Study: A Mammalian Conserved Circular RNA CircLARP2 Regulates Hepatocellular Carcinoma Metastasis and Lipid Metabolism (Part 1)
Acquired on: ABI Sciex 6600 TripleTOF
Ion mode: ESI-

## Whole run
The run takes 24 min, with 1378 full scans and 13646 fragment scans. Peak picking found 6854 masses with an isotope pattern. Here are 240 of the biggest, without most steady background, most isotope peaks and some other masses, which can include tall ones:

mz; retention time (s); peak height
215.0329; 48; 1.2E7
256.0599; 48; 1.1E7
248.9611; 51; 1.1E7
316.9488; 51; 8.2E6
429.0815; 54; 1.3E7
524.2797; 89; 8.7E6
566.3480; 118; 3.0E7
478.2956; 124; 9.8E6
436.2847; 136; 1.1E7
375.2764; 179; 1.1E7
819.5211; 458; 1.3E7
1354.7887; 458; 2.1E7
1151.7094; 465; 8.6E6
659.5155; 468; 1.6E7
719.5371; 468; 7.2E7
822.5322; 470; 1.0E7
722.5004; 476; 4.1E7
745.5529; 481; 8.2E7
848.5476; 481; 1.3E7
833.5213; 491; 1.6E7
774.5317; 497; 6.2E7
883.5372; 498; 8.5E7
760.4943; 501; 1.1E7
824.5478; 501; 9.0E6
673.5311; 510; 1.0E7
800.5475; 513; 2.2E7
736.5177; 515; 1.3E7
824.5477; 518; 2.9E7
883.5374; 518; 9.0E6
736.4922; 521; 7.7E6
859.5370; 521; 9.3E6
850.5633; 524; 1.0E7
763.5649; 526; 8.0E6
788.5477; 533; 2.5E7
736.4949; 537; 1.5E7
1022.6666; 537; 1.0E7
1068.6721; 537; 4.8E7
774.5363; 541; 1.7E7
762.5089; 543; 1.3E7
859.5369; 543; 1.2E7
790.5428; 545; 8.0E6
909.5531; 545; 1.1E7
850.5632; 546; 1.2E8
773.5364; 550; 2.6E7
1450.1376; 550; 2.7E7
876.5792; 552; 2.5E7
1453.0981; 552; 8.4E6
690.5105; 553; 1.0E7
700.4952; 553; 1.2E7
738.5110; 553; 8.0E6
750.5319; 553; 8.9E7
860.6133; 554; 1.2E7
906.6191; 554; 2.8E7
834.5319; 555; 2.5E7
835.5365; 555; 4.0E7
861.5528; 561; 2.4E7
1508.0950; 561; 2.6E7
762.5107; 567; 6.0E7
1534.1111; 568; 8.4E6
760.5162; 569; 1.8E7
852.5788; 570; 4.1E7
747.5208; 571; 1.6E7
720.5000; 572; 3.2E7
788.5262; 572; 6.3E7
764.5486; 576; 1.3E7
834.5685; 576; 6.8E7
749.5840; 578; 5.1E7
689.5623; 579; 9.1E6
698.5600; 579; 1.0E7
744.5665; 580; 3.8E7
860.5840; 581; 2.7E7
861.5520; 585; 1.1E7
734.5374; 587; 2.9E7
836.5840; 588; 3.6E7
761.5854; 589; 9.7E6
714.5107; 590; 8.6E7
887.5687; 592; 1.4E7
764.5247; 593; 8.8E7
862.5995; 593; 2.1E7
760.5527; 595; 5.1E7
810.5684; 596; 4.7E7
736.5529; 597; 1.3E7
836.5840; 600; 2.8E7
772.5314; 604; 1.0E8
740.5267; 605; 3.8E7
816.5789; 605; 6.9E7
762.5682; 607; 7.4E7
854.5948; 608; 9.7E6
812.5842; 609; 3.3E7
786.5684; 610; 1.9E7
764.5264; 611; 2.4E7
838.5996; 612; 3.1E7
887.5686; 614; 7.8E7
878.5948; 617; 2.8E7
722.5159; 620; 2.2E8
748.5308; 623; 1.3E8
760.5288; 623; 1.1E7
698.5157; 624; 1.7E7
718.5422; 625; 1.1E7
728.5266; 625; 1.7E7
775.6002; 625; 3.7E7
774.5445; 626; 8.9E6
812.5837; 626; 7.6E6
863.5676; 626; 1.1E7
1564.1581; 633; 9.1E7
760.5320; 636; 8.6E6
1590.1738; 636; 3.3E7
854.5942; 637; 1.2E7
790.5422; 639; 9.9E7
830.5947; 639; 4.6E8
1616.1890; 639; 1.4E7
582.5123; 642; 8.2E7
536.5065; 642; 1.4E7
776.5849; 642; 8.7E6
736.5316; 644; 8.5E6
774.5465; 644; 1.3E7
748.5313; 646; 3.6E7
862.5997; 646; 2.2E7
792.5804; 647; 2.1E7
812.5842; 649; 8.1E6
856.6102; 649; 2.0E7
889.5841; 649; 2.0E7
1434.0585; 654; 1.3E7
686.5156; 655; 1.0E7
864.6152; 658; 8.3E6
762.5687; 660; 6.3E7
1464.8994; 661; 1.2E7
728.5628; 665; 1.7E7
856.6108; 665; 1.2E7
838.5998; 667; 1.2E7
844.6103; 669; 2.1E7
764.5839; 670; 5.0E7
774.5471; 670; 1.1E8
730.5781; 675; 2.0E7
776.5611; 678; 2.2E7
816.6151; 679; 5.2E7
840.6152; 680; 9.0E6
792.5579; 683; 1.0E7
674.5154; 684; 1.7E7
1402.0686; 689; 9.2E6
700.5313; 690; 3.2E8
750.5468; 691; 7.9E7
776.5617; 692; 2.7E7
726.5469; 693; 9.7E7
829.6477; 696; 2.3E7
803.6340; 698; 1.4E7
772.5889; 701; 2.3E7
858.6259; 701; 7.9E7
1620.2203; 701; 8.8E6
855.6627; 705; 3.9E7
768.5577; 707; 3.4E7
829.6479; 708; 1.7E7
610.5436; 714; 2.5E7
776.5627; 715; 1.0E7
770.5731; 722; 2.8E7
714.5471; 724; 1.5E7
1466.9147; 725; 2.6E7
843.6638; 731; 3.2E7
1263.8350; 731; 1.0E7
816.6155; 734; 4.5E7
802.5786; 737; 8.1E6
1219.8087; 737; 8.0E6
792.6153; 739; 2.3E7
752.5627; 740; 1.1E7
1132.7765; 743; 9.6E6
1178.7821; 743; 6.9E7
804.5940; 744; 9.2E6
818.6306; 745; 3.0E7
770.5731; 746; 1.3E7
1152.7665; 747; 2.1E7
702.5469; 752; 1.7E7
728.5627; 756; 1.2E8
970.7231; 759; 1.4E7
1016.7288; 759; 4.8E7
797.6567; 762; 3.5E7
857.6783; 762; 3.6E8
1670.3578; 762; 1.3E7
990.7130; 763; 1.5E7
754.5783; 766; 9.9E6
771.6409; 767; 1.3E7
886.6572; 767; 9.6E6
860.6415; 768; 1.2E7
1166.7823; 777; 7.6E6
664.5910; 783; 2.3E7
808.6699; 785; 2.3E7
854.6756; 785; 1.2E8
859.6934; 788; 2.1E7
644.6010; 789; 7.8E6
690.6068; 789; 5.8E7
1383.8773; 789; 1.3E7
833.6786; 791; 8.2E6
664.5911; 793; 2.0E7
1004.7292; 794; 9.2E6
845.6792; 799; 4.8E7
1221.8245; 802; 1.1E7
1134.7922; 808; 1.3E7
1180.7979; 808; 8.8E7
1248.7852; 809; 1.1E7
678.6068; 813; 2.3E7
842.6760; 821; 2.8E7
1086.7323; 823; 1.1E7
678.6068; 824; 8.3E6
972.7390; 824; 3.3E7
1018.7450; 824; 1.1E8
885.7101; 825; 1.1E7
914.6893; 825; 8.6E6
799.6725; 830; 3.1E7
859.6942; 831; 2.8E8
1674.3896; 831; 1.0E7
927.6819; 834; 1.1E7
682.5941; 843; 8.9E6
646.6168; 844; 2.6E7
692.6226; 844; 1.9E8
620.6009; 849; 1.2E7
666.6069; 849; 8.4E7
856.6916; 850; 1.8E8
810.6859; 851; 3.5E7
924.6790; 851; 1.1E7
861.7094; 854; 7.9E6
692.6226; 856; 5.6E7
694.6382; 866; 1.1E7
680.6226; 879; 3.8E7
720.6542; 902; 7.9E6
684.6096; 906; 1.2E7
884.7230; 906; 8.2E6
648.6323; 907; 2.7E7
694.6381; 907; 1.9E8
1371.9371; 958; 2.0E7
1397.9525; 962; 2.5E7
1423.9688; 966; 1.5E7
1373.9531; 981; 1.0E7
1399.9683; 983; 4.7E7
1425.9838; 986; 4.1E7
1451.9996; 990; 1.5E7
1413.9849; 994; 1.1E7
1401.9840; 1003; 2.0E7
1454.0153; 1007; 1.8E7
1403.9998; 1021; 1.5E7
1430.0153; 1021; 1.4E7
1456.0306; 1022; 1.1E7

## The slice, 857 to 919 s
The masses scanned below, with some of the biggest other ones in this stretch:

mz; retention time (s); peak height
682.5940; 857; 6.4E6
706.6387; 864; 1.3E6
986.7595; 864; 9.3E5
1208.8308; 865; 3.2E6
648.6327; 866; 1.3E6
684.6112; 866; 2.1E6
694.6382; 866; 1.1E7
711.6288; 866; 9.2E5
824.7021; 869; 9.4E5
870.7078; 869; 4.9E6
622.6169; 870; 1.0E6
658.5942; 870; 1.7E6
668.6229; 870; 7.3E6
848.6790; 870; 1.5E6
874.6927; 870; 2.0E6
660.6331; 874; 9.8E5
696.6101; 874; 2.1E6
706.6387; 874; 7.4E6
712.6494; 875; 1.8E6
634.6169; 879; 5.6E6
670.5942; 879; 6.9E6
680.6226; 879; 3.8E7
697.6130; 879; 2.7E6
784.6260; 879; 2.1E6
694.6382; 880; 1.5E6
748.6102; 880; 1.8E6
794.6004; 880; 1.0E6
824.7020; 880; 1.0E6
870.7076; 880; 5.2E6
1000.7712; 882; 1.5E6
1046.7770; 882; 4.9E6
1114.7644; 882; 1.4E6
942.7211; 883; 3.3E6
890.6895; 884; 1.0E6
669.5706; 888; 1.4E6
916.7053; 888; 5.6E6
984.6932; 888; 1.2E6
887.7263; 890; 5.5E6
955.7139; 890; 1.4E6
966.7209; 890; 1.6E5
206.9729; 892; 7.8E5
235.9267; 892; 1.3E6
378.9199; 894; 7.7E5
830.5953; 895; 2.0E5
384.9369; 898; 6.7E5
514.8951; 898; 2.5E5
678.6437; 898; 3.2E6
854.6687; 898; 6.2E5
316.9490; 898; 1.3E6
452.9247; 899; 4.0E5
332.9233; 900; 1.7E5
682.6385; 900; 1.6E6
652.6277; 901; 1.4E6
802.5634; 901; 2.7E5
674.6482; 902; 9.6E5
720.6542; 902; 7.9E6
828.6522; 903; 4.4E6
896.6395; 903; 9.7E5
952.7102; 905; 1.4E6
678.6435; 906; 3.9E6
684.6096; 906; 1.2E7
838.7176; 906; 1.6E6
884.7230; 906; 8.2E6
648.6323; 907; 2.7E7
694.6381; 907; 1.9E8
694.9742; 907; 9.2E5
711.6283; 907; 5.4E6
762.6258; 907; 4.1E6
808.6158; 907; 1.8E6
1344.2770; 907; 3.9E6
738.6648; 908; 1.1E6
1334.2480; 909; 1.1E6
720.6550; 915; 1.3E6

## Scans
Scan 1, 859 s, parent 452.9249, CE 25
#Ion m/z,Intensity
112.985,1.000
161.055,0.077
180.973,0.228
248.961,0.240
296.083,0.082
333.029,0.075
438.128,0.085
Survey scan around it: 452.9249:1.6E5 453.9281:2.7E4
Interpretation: Likely inorganic or metal-containing ion. Confidence 0.80.

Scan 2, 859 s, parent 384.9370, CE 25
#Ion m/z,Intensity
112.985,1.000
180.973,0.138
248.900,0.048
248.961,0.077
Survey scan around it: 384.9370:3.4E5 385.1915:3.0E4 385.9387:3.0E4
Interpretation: Likely salt cluster ion: C6O6F9Na2-. Confidence 0.96.

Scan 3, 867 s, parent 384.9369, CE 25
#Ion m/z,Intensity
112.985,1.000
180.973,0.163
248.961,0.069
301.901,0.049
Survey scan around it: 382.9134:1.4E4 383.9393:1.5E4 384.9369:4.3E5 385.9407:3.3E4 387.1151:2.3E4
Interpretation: Likely salt cluster ion: C6O6F9Na2-. Confidence 0.96.

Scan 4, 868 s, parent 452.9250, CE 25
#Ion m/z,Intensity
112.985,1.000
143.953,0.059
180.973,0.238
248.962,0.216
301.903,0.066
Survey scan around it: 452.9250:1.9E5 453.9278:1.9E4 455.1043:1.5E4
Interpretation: Likely inorganic or metal-containing ion. Confidence 0.80.

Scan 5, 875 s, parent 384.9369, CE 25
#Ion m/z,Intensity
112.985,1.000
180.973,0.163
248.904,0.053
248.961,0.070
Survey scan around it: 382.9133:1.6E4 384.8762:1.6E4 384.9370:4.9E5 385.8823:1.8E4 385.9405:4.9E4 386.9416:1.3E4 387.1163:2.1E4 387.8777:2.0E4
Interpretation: Likely salt cluster ion: C6O6F9Na2-. Confidence 0.96.

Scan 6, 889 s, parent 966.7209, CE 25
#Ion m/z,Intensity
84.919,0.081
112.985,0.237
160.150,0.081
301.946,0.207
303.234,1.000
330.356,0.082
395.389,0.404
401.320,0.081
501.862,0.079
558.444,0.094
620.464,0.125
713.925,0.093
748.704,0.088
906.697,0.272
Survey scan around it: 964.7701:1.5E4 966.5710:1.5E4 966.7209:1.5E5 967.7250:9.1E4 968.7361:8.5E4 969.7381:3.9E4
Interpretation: The fragments point to phosphatidylcholine: PC 20:4_26:0, C54H100NO8P, [M+HCOO]-.
Peak assignments:
- 303.234: C20H31O2-
- 401.320: C23H46O3P-
- 906.697: C53H97NO8P-

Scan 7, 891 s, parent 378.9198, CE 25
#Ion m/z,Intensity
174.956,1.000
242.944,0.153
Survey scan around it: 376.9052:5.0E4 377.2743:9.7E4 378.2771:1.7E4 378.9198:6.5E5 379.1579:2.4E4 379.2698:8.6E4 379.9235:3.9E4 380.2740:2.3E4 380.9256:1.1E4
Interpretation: Likely inorganic or metal-containing ion. Confidence 0.80.

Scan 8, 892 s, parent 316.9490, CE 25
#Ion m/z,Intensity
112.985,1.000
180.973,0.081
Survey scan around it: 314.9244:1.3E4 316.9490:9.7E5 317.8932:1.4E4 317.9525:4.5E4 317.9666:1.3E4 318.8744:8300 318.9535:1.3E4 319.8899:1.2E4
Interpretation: Likely inorganic or metal-containing ion. Confidence 0.80.

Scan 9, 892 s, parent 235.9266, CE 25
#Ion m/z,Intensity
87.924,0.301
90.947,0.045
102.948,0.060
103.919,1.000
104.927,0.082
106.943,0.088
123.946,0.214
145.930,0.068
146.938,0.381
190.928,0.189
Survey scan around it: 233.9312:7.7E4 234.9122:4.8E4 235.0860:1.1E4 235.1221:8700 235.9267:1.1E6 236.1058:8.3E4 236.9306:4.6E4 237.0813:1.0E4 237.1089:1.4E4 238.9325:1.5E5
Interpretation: Likely inorganic or metal-containing ion. Confidence 0.80.

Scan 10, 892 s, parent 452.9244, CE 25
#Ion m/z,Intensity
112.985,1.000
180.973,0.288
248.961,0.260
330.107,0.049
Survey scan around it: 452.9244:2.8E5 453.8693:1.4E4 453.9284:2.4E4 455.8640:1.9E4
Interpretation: Likely inorganic or metal-containing ion. Confidence 0.80.

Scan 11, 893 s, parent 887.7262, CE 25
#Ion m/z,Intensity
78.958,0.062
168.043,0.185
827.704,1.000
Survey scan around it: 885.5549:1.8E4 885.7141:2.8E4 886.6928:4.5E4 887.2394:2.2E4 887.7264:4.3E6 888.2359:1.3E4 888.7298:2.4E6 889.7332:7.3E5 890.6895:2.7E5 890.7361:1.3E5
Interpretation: Lipid SM 44:1;O2 (C49H99N2O6P, [M+HCOO]-); chains and positions are not fixed. Confidence 0.95.
Peak assignments:
- 168.043: C4H11NO4P-
- 827.704: C48H96N2O6P-

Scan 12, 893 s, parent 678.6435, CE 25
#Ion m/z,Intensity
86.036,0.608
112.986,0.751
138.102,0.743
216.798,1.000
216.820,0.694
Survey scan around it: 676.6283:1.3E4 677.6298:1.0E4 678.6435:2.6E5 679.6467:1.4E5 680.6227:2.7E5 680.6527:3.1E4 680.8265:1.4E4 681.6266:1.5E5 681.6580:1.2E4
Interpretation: Likely inorganic or metal-containing ion. Confidence 0.65.

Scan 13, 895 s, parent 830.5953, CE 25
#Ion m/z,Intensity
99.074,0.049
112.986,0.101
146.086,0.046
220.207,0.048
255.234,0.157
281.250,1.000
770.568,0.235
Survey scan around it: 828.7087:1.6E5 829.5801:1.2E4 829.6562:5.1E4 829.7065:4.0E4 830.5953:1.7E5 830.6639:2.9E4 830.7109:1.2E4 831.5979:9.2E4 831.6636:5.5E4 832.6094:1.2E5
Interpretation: Likely formula C44H84NO8P ([M+HCOO]-, ion C45H85NO10P-). Confidence 0.90. Likely class: Glycerophospholipids. This scan alone may not settle the call.
Peak assignments:
- 255.234: C16H31O2-
- 281.250: C18H33O2-

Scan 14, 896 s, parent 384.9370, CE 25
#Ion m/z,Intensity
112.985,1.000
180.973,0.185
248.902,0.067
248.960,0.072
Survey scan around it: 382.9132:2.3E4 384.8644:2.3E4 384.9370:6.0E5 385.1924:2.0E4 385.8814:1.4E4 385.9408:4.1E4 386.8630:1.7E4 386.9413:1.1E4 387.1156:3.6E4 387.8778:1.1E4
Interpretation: Likely salt cluster ion: C6O6F9Na2-. Confidence 0.96.

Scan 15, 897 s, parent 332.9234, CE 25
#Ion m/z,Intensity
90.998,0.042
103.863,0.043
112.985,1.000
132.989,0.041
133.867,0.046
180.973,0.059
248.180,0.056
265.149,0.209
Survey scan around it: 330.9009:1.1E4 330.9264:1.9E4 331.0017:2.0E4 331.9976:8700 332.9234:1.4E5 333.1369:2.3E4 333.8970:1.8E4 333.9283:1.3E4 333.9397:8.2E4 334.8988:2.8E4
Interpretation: Likely inorganic or metal-containing ion. This scan alone may not settle the call. Confidence 0.78.

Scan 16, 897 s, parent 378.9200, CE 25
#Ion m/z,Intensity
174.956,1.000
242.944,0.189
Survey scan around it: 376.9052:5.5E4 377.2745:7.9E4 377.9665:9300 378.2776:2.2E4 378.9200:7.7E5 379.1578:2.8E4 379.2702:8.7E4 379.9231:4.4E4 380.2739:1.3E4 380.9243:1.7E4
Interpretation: Likely inorganic or metal-containing ion. Confidence 0.80.

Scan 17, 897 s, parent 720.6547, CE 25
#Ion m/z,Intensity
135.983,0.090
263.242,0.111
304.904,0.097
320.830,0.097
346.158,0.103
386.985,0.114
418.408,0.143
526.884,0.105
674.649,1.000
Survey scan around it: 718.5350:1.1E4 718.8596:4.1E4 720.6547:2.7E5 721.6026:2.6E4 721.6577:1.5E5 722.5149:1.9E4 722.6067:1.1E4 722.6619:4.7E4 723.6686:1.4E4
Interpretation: Ion formula probably C45H86NO5-. This scan alone may not settle the call. Confidence 0.78.
Peak assignments:
- 674.649: C44H84NO3-

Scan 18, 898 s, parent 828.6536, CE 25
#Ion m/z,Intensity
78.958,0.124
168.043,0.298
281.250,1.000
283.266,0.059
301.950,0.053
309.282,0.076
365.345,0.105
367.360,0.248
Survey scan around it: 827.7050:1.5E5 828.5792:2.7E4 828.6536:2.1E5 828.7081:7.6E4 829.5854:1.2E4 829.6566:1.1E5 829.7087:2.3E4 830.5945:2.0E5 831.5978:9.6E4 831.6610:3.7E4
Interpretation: Likely formula C47H92NO8P ([M-H]-, ion C47H91NO8P-). Confidence 0.98. Likely class: Glycerophospholipids.
Peak assignments:
- 168.043: C4H11NO4P-
- 281.250: C18H33O2-
- 283.266: C18H35O2-
- 367.360: C24H47O2-

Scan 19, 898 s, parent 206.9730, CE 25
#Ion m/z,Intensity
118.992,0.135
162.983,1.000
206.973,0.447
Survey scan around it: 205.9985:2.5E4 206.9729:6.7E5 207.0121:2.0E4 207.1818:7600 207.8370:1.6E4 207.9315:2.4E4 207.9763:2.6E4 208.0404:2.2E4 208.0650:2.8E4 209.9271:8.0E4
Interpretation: Likely inorganic or metal-containing ion. Confidence 0.80.

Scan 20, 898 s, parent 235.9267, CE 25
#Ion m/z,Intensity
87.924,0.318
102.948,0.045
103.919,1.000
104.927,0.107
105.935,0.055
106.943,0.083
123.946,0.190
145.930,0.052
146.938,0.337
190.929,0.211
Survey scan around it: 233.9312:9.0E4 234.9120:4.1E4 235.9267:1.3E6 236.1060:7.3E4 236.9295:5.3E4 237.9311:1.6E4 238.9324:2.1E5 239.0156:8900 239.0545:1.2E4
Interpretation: Likely inorganic or metal-containing ion. Confidence 0.80.

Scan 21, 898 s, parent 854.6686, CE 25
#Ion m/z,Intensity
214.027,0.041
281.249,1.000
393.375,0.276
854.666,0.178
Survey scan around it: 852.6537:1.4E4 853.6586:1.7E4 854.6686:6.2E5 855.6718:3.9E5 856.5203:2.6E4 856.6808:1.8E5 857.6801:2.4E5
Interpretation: phosphatidylethanolamine; PE 18:1_26:1; C49H94NO8P; [M-H]-.
Peak assignments:
- 214.027: C8H9NO4P-
- 281.249: C18H33O2-
- 393.375: C26H49O2-
- 854.666: C49H93NO8P- (precursor)

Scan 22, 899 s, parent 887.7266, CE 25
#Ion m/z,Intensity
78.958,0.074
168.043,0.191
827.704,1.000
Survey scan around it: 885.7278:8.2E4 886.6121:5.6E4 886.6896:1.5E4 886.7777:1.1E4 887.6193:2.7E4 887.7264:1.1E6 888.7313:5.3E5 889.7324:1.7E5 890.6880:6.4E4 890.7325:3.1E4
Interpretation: SM 44:1;O2, C49H99N2O6P, [M+HCOO]-; sphingomyelin by its class-specific fragments.
Peak assignments:
- 168.043: C4H11NO4P-
- 827.704: C48H96N2O6P-

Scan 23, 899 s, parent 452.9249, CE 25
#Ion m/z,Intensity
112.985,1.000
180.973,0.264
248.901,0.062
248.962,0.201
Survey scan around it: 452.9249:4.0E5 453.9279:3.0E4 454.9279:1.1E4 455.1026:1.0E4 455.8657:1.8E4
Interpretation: Likely inorganic or metal-containing ion. Confidence 0.80.

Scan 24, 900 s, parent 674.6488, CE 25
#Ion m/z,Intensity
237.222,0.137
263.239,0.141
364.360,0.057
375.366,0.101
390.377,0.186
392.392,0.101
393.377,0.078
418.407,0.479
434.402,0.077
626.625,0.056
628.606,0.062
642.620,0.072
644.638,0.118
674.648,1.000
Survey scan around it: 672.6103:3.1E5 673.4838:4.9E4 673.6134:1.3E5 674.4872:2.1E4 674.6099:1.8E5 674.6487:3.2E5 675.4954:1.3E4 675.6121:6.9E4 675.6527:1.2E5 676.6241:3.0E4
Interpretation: Comes out with scan 17, whose fragments include this mass, so it may be a piece broken off in the ion source. Going by this scan only: Likely formula C44H85NO3 ([M-H]-, ion C44H84NO3-). Confidence 0.99. Likely class: Sphingolipids.
Peak assignments:
- 237.222: C16H29O-
- 263.239: C18H31O-
- 364.360: C24H46NO-
- 392.392: C26H50NO-
- 418.407: C28H52NO-
- 434.402: C28H52NO2-
- 626.625: C43H80NO-
- 628.606: C42H78NO2-
- 642.620: C43H80NO2-
- 644.638: C43H82NO2-
- 674.648: C44H84NO3- (precursor)

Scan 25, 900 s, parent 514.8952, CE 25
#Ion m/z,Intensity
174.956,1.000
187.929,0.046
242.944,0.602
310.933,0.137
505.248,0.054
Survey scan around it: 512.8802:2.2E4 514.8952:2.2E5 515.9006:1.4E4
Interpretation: Likely inorganic or metal-containing ion. Confidence 0.80.

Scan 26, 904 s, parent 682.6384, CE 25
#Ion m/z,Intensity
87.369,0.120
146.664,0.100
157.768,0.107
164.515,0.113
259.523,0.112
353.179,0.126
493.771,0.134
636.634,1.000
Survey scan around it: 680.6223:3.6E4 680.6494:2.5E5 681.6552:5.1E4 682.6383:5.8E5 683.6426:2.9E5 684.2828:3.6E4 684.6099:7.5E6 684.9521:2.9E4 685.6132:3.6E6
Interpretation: Composition C42H84NO5-; not identified further. Confidence 0.98. Likely class: Sphingolipids.
Peak assignments:
- 636.634: C41H82NO3-

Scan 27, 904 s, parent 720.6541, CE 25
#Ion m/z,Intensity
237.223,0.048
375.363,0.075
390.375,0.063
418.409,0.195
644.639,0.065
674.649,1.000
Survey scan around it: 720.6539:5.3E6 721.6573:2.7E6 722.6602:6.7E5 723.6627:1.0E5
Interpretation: Appears at about the same time as scan 24, and the two masses fit one molecule, C44H85NO3, as [M-H]- there and [M+HCOO]- here. So this ion is probably C45H86NO5-.
Peak assignments:
- 237.223: C16H29O-
- 390.375: C26H48NO-
- 674.649: C44H84NO3-

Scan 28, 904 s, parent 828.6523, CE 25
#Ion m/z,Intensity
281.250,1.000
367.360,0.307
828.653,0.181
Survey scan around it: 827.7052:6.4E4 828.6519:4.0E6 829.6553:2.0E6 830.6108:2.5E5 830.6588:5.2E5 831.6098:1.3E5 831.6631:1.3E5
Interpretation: Level 3: PE 18:1_24:0 | C47H92NO8P | [M-H]-. Double-bond positions are not determined.
Peak assignments:
- 281.250: C18H33O2-
- 367.360: C24H47O2-
- 828.653: C47H91NO8P- (precursor)

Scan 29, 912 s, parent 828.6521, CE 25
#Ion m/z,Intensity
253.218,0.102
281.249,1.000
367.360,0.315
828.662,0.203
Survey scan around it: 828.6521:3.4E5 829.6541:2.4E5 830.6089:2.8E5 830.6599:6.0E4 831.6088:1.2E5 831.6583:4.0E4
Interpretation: phosphatidylethanolamine; PE 18:1_24:0; C47H92NO8P; [M-H]-. Chain lengths come from the fragments; sn-positions and double-bond positions are open.
Peak assignments:
- 253.218: C16H29O2-
- 281.249: C18H33O2-
- 367.360: C24H47O2-

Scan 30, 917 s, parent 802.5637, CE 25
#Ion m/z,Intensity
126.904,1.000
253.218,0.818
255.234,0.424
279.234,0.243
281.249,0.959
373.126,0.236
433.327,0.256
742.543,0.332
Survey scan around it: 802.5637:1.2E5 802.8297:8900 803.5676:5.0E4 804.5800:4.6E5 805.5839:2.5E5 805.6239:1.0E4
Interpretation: phosphatidylcholine; PC 16:1_18:1; C42H80NO8P; [M+HCOO]-.
Peak assignments:
- 253.218: C16H29O2-
- 255.234: C16H31O2-
- 279.234: C18H31O2-
- 281.249: C18H33O2-
- 742.543: C41H77NO8P-

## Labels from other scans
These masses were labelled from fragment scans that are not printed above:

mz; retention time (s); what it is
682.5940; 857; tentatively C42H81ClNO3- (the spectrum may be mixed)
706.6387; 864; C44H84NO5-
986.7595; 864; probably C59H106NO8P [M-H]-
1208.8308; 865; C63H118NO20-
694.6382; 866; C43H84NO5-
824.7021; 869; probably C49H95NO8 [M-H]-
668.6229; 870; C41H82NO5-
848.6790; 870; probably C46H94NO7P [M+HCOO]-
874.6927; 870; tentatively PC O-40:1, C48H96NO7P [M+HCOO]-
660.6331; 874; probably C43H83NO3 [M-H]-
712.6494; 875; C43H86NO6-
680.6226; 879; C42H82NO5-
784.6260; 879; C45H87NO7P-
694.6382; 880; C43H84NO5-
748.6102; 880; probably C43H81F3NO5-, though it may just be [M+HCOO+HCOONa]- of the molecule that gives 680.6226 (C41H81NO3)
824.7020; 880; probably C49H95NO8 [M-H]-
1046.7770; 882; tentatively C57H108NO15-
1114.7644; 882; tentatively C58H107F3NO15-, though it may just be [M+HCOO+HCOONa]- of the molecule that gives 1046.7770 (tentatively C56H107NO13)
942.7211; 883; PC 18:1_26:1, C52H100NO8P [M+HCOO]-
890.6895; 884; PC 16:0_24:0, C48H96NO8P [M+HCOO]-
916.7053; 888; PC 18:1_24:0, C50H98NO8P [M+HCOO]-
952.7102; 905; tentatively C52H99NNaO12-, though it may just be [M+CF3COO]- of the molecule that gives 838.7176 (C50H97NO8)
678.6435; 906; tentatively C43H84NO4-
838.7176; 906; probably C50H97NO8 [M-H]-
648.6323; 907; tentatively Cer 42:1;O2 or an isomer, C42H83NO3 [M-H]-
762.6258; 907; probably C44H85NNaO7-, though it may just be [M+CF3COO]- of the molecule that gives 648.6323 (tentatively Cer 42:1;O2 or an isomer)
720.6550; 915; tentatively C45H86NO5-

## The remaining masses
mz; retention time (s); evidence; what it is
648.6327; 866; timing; probably [M-H]- of the molecule that gives 694.6382 (C42H83NO3)
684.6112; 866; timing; probably [M+Cl]- of the molecule that gives 694.6382 (C42H83NO3)
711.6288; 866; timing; probably [M+NO3]- of the molecule that gives 694.6382 (C42H83NO3)
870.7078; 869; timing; probably [M+HCOO]- of the molecule that gives 824.7021 (C49H95NO8)
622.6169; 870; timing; probably [M-H]- of the molecule that gives 668.6229 (C40H81NO3)
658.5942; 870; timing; probably [M+Cl]- of the molecule that gives 668.6229 (C40H81NO3)
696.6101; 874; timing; probably [M+Cl]- of the molecule that gives 660.6331 (C43H83NO3)
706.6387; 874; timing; probably [M+HCOO]- of the molecule that gives 660.6331 (C43H83NO3)
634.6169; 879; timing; probably [M-H]- of the molecule that gives 680.6226 (C41H81NO3)
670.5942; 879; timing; probably [M+Cl]- of the molecule that gives 680.6226 (C41H81NO3)
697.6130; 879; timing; probably [M+NO3]- of the molecule that gives 680.6226 (C41H81NO3)
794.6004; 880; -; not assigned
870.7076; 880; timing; probably [M+HCOO]- of the molecule that gives 824.7020 (C49H95NO8)
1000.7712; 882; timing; probably [M-H]- of the molecule that gives 1046.7770 (tentatively C56H107NO13)
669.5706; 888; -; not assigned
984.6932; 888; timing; probably [M+HCOO+HCOONa]- of the molecule that gives 916.7053 (PC 18:1_24:0)
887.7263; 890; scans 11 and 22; SM 44:1;O2, C49H99N2O6P [M+HCOO]-
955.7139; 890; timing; probably [M+HCOO+HCOONa]- of the molecule that gives 887.7263 (SM 44:1;O2)
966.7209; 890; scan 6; PC 20:4_26:0, C54H100NO8P [M+HCOO]-
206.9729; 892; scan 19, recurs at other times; probably an inorganic or metal-containing ion (perhaps background, or a peak's tail)
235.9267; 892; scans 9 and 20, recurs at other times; probably an inorganic or metal-containing ion (perhaps background, or a peak's tail)
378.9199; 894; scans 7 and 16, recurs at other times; probably an inorganic or metal-containing ion (perhaps background, or a peak's tail)
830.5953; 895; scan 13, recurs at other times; probably C44H84NO8P [M+HCOO]- (perhaps background, or a peak's tail)
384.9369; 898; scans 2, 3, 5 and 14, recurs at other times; probably a salt cluster ion (perhaps background, or a peak's tail)
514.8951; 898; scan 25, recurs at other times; probably an inorganic or metal-containing ion (perhaps background, or a peak's tail)
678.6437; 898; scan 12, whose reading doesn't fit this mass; not assigned
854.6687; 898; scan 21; PE 18:1_26:1, C49H94NO8P [M-H]-
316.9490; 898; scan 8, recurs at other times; probably an inorganic or metal-containing ion (perhaps background, or a peak's tail)
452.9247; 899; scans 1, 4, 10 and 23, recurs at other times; probably an inorganic or metal-containing ion (perhaps background, or a peak's tail)
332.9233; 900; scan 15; probably an inorganic or metal-containing ion
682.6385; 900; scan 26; C42H84NO5-
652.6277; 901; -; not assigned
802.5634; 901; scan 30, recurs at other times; PC 16:1_18:1, C42H80NO8P [M+HCOO]- (perhaps background, or a peak's tail)
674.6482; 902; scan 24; probably C44H85NO3 [M-H]-
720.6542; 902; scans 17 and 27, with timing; probably [M+HCOO]- of the molecule that gives 674.6482 (C44H85NO3)
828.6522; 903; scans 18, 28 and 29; PE 18:1_24:0, C47H92NO8P [M-H]-
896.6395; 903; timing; probably [M-H+HCOONa]- of the molecule that gives 828.6522 (PE 18:1_24:0)
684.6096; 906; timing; probably [M+Cl]- of the molecule that gives 648.6323 (tentatively Cer 42:1;O2 or an isomer)
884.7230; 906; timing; probably [M+HCOO]- of the molecule that gives 838.7176 (C50H97NO8)
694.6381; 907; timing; probably [M+HCOO]- of the molecule that gives 648.6323 (tentatively Cer 42:1;O2 or an isomer)
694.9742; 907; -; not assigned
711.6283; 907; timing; probably [M+NO3]- of the molecule that gives 648.6323 (tentatively Cer 42:1;O2 or an isomer)
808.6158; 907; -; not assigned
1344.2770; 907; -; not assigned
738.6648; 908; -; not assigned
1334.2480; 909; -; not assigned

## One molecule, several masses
- At 866 s, 4 masses probably come from one molecule, C42H83NO3: 694.6382 [M+HCOO]-, 648.6327 [M-H]-, 684.6112 [M+Cl]- and 711.6288 [M+NO3]-.
- At 869 s, 2 masses probably come from one molecule, C49H95NO8: 824.7021 [M-H]- and 870.7078 [M+HCOO]-.
- At 870 s, 3 masses probably come from one molecule, C40H81NO3: 668.6229 [M+HCOO]-, 622.6169 [M-H]- and 658.5942 [M+Cl]-.
- At 874 s, 3 masses probably come from one molecule, C43H83NO3: 660.6331 [M-H]-, 706.6387 [M+HCOO]- and 696.6101 [M+Cl]-.
- At 879 s, 4 masses probably come from one molecule, C41H81NO3: 680.6226 [M+HCOO]-, 634.6169 [M-H]-, 670.5942 [M+Cl]- and 697.6130 [M+NO3]-.
- At 880 s, 2 masses probably come from one molecule, C49H95NO8: 824.7020 [M-H]- and 870.7076 [M+HCOO]-.
- At 882 s, 2 masses probably come from one molecule, C56H107NO13: 1046.7770 [M+HCOO]- and 1000.7712 [M-H]-.
- At 888 s, 2 masses probably come from one molecule, PC 18:1_24:0 (C50H98NO8P): 916.7053 [M+HCOO]- and 984.6932 [M+HCOO+HCOONa]-.
- At 890 s, 2 masses probably come from one molecule, SM 44:1;O2 (C49H99N2O6P): 887.7263 [M+HCOO]- and 955.7139 [M+HCOO+HCOONa]-.
- At 902 s, 2 masses probably come from one molecule, C44H85NO3: 674.6482 [M-H]- and 720.6542 [M+HCOO]-.
- At 903 s, 2 masses probably come from one molecule, PE 18:1_24:0 (C47H92NO8P): 828.6522 [M-H]- and 896.6395 [M-H+HCOONa]-.
- At 906 s, 2 masses probably come from one molecule, C50H97NO8: 838.7176 [M-H]- and 884.7230 [M+HCOO]-.
- At 907 s, 4 masses probably come from one molecule, tentatively Cer 42:1;O2 or an isomer (C42H83NO3): 648.6323 [M-H]-, 694.6381 [M+HCOO]-, 684.6096 [M+Cl]- and 711.6283 [M+NO3]-.